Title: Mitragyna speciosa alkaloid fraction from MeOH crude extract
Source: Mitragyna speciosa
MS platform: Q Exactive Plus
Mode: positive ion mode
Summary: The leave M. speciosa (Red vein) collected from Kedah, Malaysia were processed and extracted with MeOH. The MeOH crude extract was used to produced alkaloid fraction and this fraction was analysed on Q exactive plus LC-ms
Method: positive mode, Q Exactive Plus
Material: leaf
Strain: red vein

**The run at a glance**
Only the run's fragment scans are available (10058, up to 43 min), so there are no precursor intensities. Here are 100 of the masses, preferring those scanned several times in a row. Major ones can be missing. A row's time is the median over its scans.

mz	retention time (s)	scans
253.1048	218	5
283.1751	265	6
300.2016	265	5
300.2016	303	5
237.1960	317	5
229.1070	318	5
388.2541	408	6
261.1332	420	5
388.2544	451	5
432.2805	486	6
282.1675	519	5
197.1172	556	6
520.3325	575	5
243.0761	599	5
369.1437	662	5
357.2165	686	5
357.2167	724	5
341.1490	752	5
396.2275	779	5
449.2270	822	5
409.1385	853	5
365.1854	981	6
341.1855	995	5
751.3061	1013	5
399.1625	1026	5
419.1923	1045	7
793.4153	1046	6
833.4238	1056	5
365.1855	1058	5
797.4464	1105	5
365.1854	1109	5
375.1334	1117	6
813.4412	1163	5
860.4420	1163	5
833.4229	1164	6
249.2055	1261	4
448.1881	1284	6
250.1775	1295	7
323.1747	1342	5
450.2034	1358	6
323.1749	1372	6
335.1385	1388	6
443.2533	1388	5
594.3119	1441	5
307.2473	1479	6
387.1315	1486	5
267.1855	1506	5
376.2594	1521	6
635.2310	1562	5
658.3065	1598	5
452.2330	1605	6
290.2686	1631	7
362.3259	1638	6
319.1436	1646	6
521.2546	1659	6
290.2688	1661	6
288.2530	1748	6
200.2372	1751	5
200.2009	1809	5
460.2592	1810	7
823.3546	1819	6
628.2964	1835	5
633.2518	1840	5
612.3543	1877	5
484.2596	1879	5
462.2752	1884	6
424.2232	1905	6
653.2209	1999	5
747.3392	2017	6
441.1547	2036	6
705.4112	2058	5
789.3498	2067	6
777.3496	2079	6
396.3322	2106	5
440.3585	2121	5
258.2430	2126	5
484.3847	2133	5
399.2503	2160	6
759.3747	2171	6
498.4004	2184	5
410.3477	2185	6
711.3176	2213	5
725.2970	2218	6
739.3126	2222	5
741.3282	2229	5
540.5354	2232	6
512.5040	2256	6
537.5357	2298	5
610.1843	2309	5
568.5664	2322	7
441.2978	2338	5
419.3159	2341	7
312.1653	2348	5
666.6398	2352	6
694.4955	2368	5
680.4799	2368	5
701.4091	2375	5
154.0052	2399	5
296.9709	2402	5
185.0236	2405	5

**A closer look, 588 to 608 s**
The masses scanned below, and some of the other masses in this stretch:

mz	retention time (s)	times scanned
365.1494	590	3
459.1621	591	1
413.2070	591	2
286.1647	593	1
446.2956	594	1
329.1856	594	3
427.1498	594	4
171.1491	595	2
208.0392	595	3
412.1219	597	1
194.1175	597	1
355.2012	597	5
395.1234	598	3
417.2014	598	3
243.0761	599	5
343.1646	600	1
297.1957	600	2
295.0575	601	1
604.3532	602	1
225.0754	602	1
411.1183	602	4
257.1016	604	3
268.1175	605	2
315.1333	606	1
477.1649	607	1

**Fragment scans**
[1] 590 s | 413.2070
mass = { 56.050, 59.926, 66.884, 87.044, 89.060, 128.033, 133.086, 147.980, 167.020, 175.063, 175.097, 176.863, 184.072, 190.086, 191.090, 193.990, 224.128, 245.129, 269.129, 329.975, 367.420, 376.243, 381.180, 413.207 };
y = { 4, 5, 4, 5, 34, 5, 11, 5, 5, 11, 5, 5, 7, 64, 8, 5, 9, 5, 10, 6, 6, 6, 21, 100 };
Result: Best ion formula, uncertain: C23H29N2O5+.
Peak assignments: 413.207 C23H29N2O5+ (precursor); 381.180 C22H25N2O4+; 269.129 C16H17N2O2+; 245.129 C14H17N2O2+; 224.128 C12H18NO3+; 190.086 C11H12NO2+; 175.097 C8H15O4+; 175.063 C10H9NO2+•; 128.033 C5H6NO3+; 87.044 C4H7O2+; 56.050 C3H6N+
Structure candidates for C23H28N2O5 [M+H]+, most likely first: C=CC1CN2CCC3(C(=O)Nc4cccc(OC)c43)C2CC1C(=COC)C(=O)OC (0.17); C=CC1CN2CCC3(O)C(=Nc4cccc(OC)c43)C2CC1C(=COC)C(=O)OC (0.09); none of these (0.74)

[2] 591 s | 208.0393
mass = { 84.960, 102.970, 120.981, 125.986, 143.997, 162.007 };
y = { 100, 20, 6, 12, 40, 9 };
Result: Likely calcium adduct ion: CaC7H10N3O2+.

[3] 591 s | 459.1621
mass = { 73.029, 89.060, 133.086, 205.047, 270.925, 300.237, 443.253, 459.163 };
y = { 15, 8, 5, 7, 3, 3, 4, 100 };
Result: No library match. Candidate ion formulas, none certain: C22H28NaO9+, score 0.39; C19H32KO10+, score 0.13. Small ions: 133.086 C6H13O3+, 89.060 C4H9O2+, 73.029 C3H5O2+. Possible markers: 133.086 (polyethylene glycol unit), 89.060 (polyethylene glycol unit).

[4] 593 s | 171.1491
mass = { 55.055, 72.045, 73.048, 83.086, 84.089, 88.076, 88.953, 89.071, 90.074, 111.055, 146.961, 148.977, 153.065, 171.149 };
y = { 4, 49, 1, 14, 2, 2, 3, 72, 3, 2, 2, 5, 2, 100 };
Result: C9H19N2O+; most likely C9H18N2O as [M+H]+. No structure assigned.
Peak assignments: 171.149 C9H19N2O+ (precursor); 89.071 C3H9N2O+; 83.086 C6H11+; 72.045 C3H6NO+; 55.055 C4H7+
Structure candidates for C9H18N2O [M+H]+, most likely first: 3-Cyclohexyl-1,1-dimethylurea, CN(C)C(=O)NC1CCCCC1 (0.14); none of these (0.86)

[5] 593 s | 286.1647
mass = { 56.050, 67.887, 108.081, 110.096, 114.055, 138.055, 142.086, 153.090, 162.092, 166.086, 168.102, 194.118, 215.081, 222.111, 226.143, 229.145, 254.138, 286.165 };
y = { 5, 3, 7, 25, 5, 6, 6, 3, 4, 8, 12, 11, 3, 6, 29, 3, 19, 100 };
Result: C14H24NO5+; most likely C14H23NO5 as [M+H]+. No structure assigned.
Peak assignments: 286.165 C14H24NO5+ (precursor); 254.138 C13H20NO4+; 226.143 C12H20NO3+; 194.118 C11H16NO2+; 168.102 C9H14NO2+; 166.086 C9H12NO2+; 142.086 C7H12NO2+; 138.055 C7H8NO2+; 114.055 C5H8NO2+; 110.096 C7H12N+; 108.081 C7H10N+; 56.050 C3H6N+

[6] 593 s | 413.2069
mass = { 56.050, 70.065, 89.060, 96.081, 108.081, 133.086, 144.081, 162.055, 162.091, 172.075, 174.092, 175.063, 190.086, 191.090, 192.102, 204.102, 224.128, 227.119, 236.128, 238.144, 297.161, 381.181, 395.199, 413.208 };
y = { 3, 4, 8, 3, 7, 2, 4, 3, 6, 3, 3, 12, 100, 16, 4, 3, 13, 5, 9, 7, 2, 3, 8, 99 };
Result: [M+H]+ of C23H28N2O5; a weak lead is C=CC1CN2CCC3(O)C(=Nc4cccc(OC)c43)C2CC1C(=COC)C(=O)OC or something close to it. Class: Corynanthean-type alkaloids.
Peak assignments: 413.208 C23H29N2O5+ (precursor); 395.199 C23H27N2O4+; 238.144 C13H20NO3+; 236.128 C13H18NO3+; 227.119 C14H15N2O+; 224.128 C12H18NO3+; 190.086 C11H12NO2+; 175.063 C10H9NO2+•; 162.091 C10H12NO+; 108.081 C7H10N+; 70.065 C4H8N+

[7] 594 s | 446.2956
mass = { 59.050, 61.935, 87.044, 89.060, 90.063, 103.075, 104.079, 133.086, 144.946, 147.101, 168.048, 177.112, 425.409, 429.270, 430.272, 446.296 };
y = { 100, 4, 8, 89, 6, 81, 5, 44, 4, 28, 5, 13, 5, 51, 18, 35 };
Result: [M+NH4]+ of C19H40O10, probably nonaethylene glycol monomethyl ether, COCCOCCOCCOCCOCCOCCOCCOCCOCCO. Class: Organooxygen compounds.
Peak assignments: 446.296 C19H44NO10+ (precursor); 429.270 C19H41O10+; 177.112 C8H17O4+; 147.101 C7H15O3+ (*CCOCCOCCOC); 133.086 C6H13O3+; 103.075 C5H11O2+ (*CCOCCOC); 89.060 C4H9O2+; 87.044 C4H7O2+; 59.050 C3H7O+
Structure candidates for C19H40O10 [M+NH4]+, most likely first: nonaethylene glycol monomethyl ether, COCCOCCOCCOCCOCCOCCOCCOCCOCCO (0.74); none of these (0.26)

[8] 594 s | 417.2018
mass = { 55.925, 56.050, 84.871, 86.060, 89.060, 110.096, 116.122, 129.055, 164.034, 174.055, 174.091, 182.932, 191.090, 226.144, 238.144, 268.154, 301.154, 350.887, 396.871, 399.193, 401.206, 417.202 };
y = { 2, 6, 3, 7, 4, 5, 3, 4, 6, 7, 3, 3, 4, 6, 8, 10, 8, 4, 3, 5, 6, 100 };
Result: Best ion formula, uncertain: C22H29N2O6+.
Peak assignments: 417.202 C22H29N2O6+ (precursor); 399.193 C22H27N2O5+; 301.154 C17H21N2O3+; 268.154 C14H22NO4+; 238.144 C13H20NO3+; 226.144 C12H20NO3+; 174.091 C11H12NO+; 174.055 C10H8NO2+; 164.034 C8H6NO3+; 129.055 C6H9O3+; 110.096 C7H12N+; 86.060 C4H8NO+; 56.050 C3H6N+

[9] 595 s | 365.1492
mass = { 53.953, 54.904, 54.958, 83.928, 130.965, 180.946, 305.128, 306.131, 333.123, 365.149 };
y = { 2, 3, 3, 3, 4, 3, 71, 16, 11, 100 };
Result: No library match. No confident formula. Precursor loses CH4O to 333.123, C2H4O2 to 305.128.

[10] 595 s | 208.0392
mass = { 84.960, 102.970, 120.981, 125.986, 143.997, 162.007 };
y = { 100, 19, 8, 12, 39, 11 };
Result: Likely calcium adduct ion: CaC7H10N3O2+.

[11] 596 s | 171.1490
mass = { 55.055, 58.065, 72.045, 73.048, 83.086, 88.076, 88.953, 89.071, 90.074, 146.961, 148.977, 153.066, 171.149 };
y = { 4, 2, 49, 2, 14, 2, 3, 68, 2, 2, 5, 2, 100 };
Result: C9H19N2O+; most likely C9H18N2O as [M+H]+. No structure assigned.
Peak assignments: 171.149 C9H19N2O+ (precursor); 89.071 C3H9N2O+; 83.086 C6H11+; 72.045 C3H6NO+; 55.055 C4H7+
Structure candidates for C9H18N2O [M+H]+, most likely first: 3-Cyclohexyl-1,1-dimethylurea, CN(C)C(=O)NC1CCCCC1 (0.14); none of these (0.86)

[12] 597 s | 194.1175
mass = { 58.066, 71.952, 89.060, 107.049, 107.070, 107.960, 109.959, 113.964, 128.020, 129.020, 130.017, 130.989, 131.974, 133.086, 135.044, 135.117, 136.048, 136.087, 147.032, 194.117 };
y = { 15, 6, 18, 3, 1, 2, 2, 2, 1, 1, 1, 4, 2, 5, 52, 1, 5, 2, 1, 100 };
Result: Best ion formula, uncertain: C11H16NO2+. The call may need more than this one scan.
Peak assignments: 194.117 C11H16NO2+ (precursor); 135.044 C8H7O2+; 107.049 C7H7O+; 58.066 C3H8N+

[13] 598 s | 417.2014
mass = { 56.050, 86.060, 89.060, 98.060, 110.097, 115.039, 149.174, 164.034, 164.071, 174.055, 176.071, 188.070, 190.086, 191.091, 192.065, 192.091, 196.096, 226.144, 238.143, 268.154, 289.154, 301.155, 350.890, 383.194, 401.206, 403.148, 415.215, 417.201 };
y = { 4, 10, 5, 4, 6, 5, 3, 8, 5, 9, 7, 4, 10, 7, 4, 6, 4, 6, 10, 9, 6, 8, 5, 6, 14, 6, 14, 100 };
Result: Best ion formula, uncertain: C22H29N2O6+. A better scan would help confirm this.
Peak assignments: 417.201 C22H29N2O6+ (precursor); 301.155 C17H21N2O3+; 289.154 C16H21N2O3+; 268.154 C14H22NO4+; 238.143 C13H20NO3+; 226.144 C12H20NO3+; 196.096 C10H14NO3+; 192.065 C10H10NO3+; 191.091 C8H15O5+; 190.086 C11H12NO2+; 188.070 C11H10NO2+; 176.071 C10H10NO2+; 174.055 C10H8NO2+; 164.071 C9H10NO2+; 164.034 C8H6NO3+; 115.039 C5H7O3+; 110.097 C7H12N+; 98.060 C5H8NO+; 86.060 C4H8NO+; 56.050 C3H6N+

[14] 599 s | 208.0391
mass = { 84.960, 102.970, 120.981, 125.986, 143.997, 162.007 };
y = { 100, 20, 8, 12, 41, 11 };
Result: Likely calcium adduct ion: CaC7H10N3O2+.

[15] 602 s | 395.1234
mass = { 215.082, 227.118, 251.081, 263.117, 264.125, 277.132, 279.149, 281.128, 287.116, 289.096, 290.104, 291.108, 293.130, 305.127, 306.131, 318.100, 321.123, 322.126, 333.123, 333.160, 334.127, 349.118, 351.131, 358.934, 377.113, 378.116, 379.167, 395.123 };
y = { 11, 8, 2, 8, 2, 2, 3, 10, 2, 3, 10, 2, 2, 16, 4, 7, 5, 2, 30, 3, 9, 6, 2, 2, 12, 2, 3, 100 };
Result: C21H19N2O6+; most likely C21H18N2O6 as [M+H]+. No structure assigned.
Peak assignments: 395.123 C21H19N2O6+ (precursor); 377.113 C21H17N2O5+; 349.118 C20H17N2O4+; 333.123 C20H17N2O3+; 321.123 C19H17N2O3+; 318.100 C19H14N2O3+•; 305.127 C19H17N2O2+; 293.130 C18H17N2O2+; 290.104 C15H16NO5+; 289.096 C18H13N2O2+; 281.128 C17H17N2O2+; 279.149 C18H19N2O+; 263.117 C17H15N2O+; 251.081 C15H11N2O2+; 227.118 C14H15N2O+; 215.082 C12H11N2O2+

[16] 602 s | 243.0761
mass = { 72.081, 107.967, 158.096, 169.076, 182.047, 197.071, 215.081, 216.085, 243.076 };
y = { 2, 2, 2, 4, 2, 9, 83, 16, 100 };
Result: C13H11N2O3+; most likely C13H10N2O3 as [M+H]+. No structure assigned.
Peak assignments: 243.076 C13H11N2O3+ (precursor); 215.081 C12H11N2O2+; 197.071 C12H9N2O+; 169.076 C11H9N2+

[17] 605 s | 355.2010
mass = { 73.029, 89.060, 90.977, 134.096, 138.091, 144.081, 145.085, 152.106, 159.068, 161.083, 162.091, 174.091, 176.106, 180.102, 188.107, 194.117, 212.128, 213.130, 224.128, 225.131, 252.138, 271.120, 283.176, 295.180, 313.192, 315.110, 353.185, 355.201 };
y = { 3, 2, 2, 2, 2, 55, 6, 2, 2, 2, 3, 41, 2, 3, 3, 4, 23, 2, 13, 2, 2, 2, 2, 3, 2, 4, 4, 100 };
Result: Composition C21H27N2O3+; not identified further.
Peak assignments: 355.201 C21H27N2O3+ (precursor); 295.180 C19H23N2O+; 224.128 C12H18NO3+; 212.128 C11H18NO3+; 194.117 C11H16NO2+; 188.107 C12H14NO+; 180.102 C10H14NO2+; 174.091 C11H12NO+; 162.091 C10H12NO+; 144.081 C10H10N+; 134.096 C9H12N+; 73.029 C3H5O2+

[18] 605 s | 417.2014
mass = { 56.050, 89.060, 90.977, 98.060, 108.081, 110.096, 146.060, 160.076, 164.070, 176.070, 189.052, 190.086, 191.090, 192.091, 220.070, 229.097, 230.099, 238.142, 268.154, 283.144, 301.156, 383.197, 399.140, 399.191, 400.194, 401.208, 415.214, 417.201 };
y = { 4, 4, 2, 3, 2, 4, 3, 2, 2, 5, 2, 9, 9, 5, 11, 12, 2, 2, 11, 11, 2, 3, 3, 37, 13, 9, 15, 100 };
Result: Best ion formula, uncertain: C22H29N2O6+.
Peak assignments: 417.201 C22H29N2O6+ (precursor); 399.191 C22H27N2O5+; 301.156 C17H21N2O3+; 283.144 C17H19N2O2+; 268.154 C14H22NO4+; 229.097 C13H13N2O2+; 190.086 C11H12NO2+; 189.052 C6H9N2O5+; 176.070 C10H10NO2+; 164.070 C9H10NO2+; 160.076 C10H10NO+; 146.060 C9H8NO+; 110.096 C7H12N+; 108.081 C7H10N+; 98.060 C5H8NO+; 56.050 C3H6N+

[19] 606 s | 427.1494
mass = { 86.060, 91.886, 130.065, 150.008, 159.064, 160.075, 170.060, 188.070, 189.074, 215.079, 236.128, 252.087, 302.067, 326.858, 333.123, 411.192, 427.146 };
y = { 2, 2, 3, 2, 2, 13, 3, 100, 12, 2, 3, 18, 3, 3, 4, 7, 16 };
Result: C22H23N2O7+; most likely C22H22N2O7 as [M+H]+. No structure assigned. A better scan would help confirm this.
Peak assignments: 427.146 C22H23N2O7+ (precursor); 333.123 C20H17N2O3+; 252.087 C12H14NO5+; 188.070 C11H10NO2+; 160.075 C10H10NO+

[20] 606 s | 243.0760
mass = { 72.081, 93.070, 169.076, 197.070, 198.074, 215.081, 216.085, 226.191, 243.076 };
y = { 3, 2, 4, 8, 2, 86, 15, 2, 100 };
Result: C13H11N2O3+; most likely C13H10N2O3 as [M+H]+. No structure assigned.
Peak assignments: 243.076 C13H11N2O3+ (precursor); 215.081 C12H11N2O2+; 197.070 C12H9N2O+; 169.076 C11H9N2+

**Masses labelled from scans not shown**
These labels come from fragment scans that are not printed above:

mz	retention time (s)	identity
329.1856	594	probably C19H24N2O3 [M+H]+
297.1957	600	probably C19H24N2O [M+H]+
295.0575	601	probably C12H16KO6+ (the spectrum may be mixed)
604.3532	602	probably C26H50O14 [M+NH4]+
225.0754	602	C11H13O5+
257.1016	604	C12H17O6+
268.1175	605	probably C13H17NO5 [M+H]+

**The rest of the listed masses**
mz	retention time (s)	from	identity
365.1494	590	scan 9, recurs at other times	not assigned (perhaps background, or a peak's tail)
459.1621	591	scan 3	not assigned
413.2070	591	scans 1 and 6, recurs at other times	tentatively C=CC1CN2CCC3(O)C(=Nc4cccc(OC)c43)C2CC1C(=COC)C(=O)OC or an isomer, C23H28N2O5 [M+H]+ (perhaps background, or a peak's tail)
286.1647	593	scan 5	probably C14H23NO5 [M+H]+
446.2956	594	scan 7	likely nonaethylene glycol monomethyl ether, C19H40O10 [M+NH4]+, usually a lab contaminant
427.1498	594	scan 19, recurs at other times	probably C22H22N2O7 [M+H]+ (perhaps background, or a peak's tail)
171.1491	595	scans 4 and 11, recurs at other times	probably C9H18N2O [M+H]+ (perhaps background, or a peak's tail)
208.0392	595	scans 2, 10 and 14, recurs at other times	probably a calcium adduct ion (perhaps background, or a peak's tail)
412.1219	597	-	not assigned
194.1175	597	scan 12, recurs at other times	tentatively C11H16NO2+ (perhaps background, or a peak's tail)
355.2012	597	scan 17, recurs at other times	C21H27N2O3+ (perhaps background, or a peak's tail)
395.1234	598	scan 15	probably C21H18N2O6 [M+H]+
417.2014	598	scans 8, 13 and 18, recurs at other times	tentatively C22H29N2O6+ (perhaps background, or a peak's tail)
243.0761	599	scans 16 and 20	probably C13H10N2O3 [M+H]+
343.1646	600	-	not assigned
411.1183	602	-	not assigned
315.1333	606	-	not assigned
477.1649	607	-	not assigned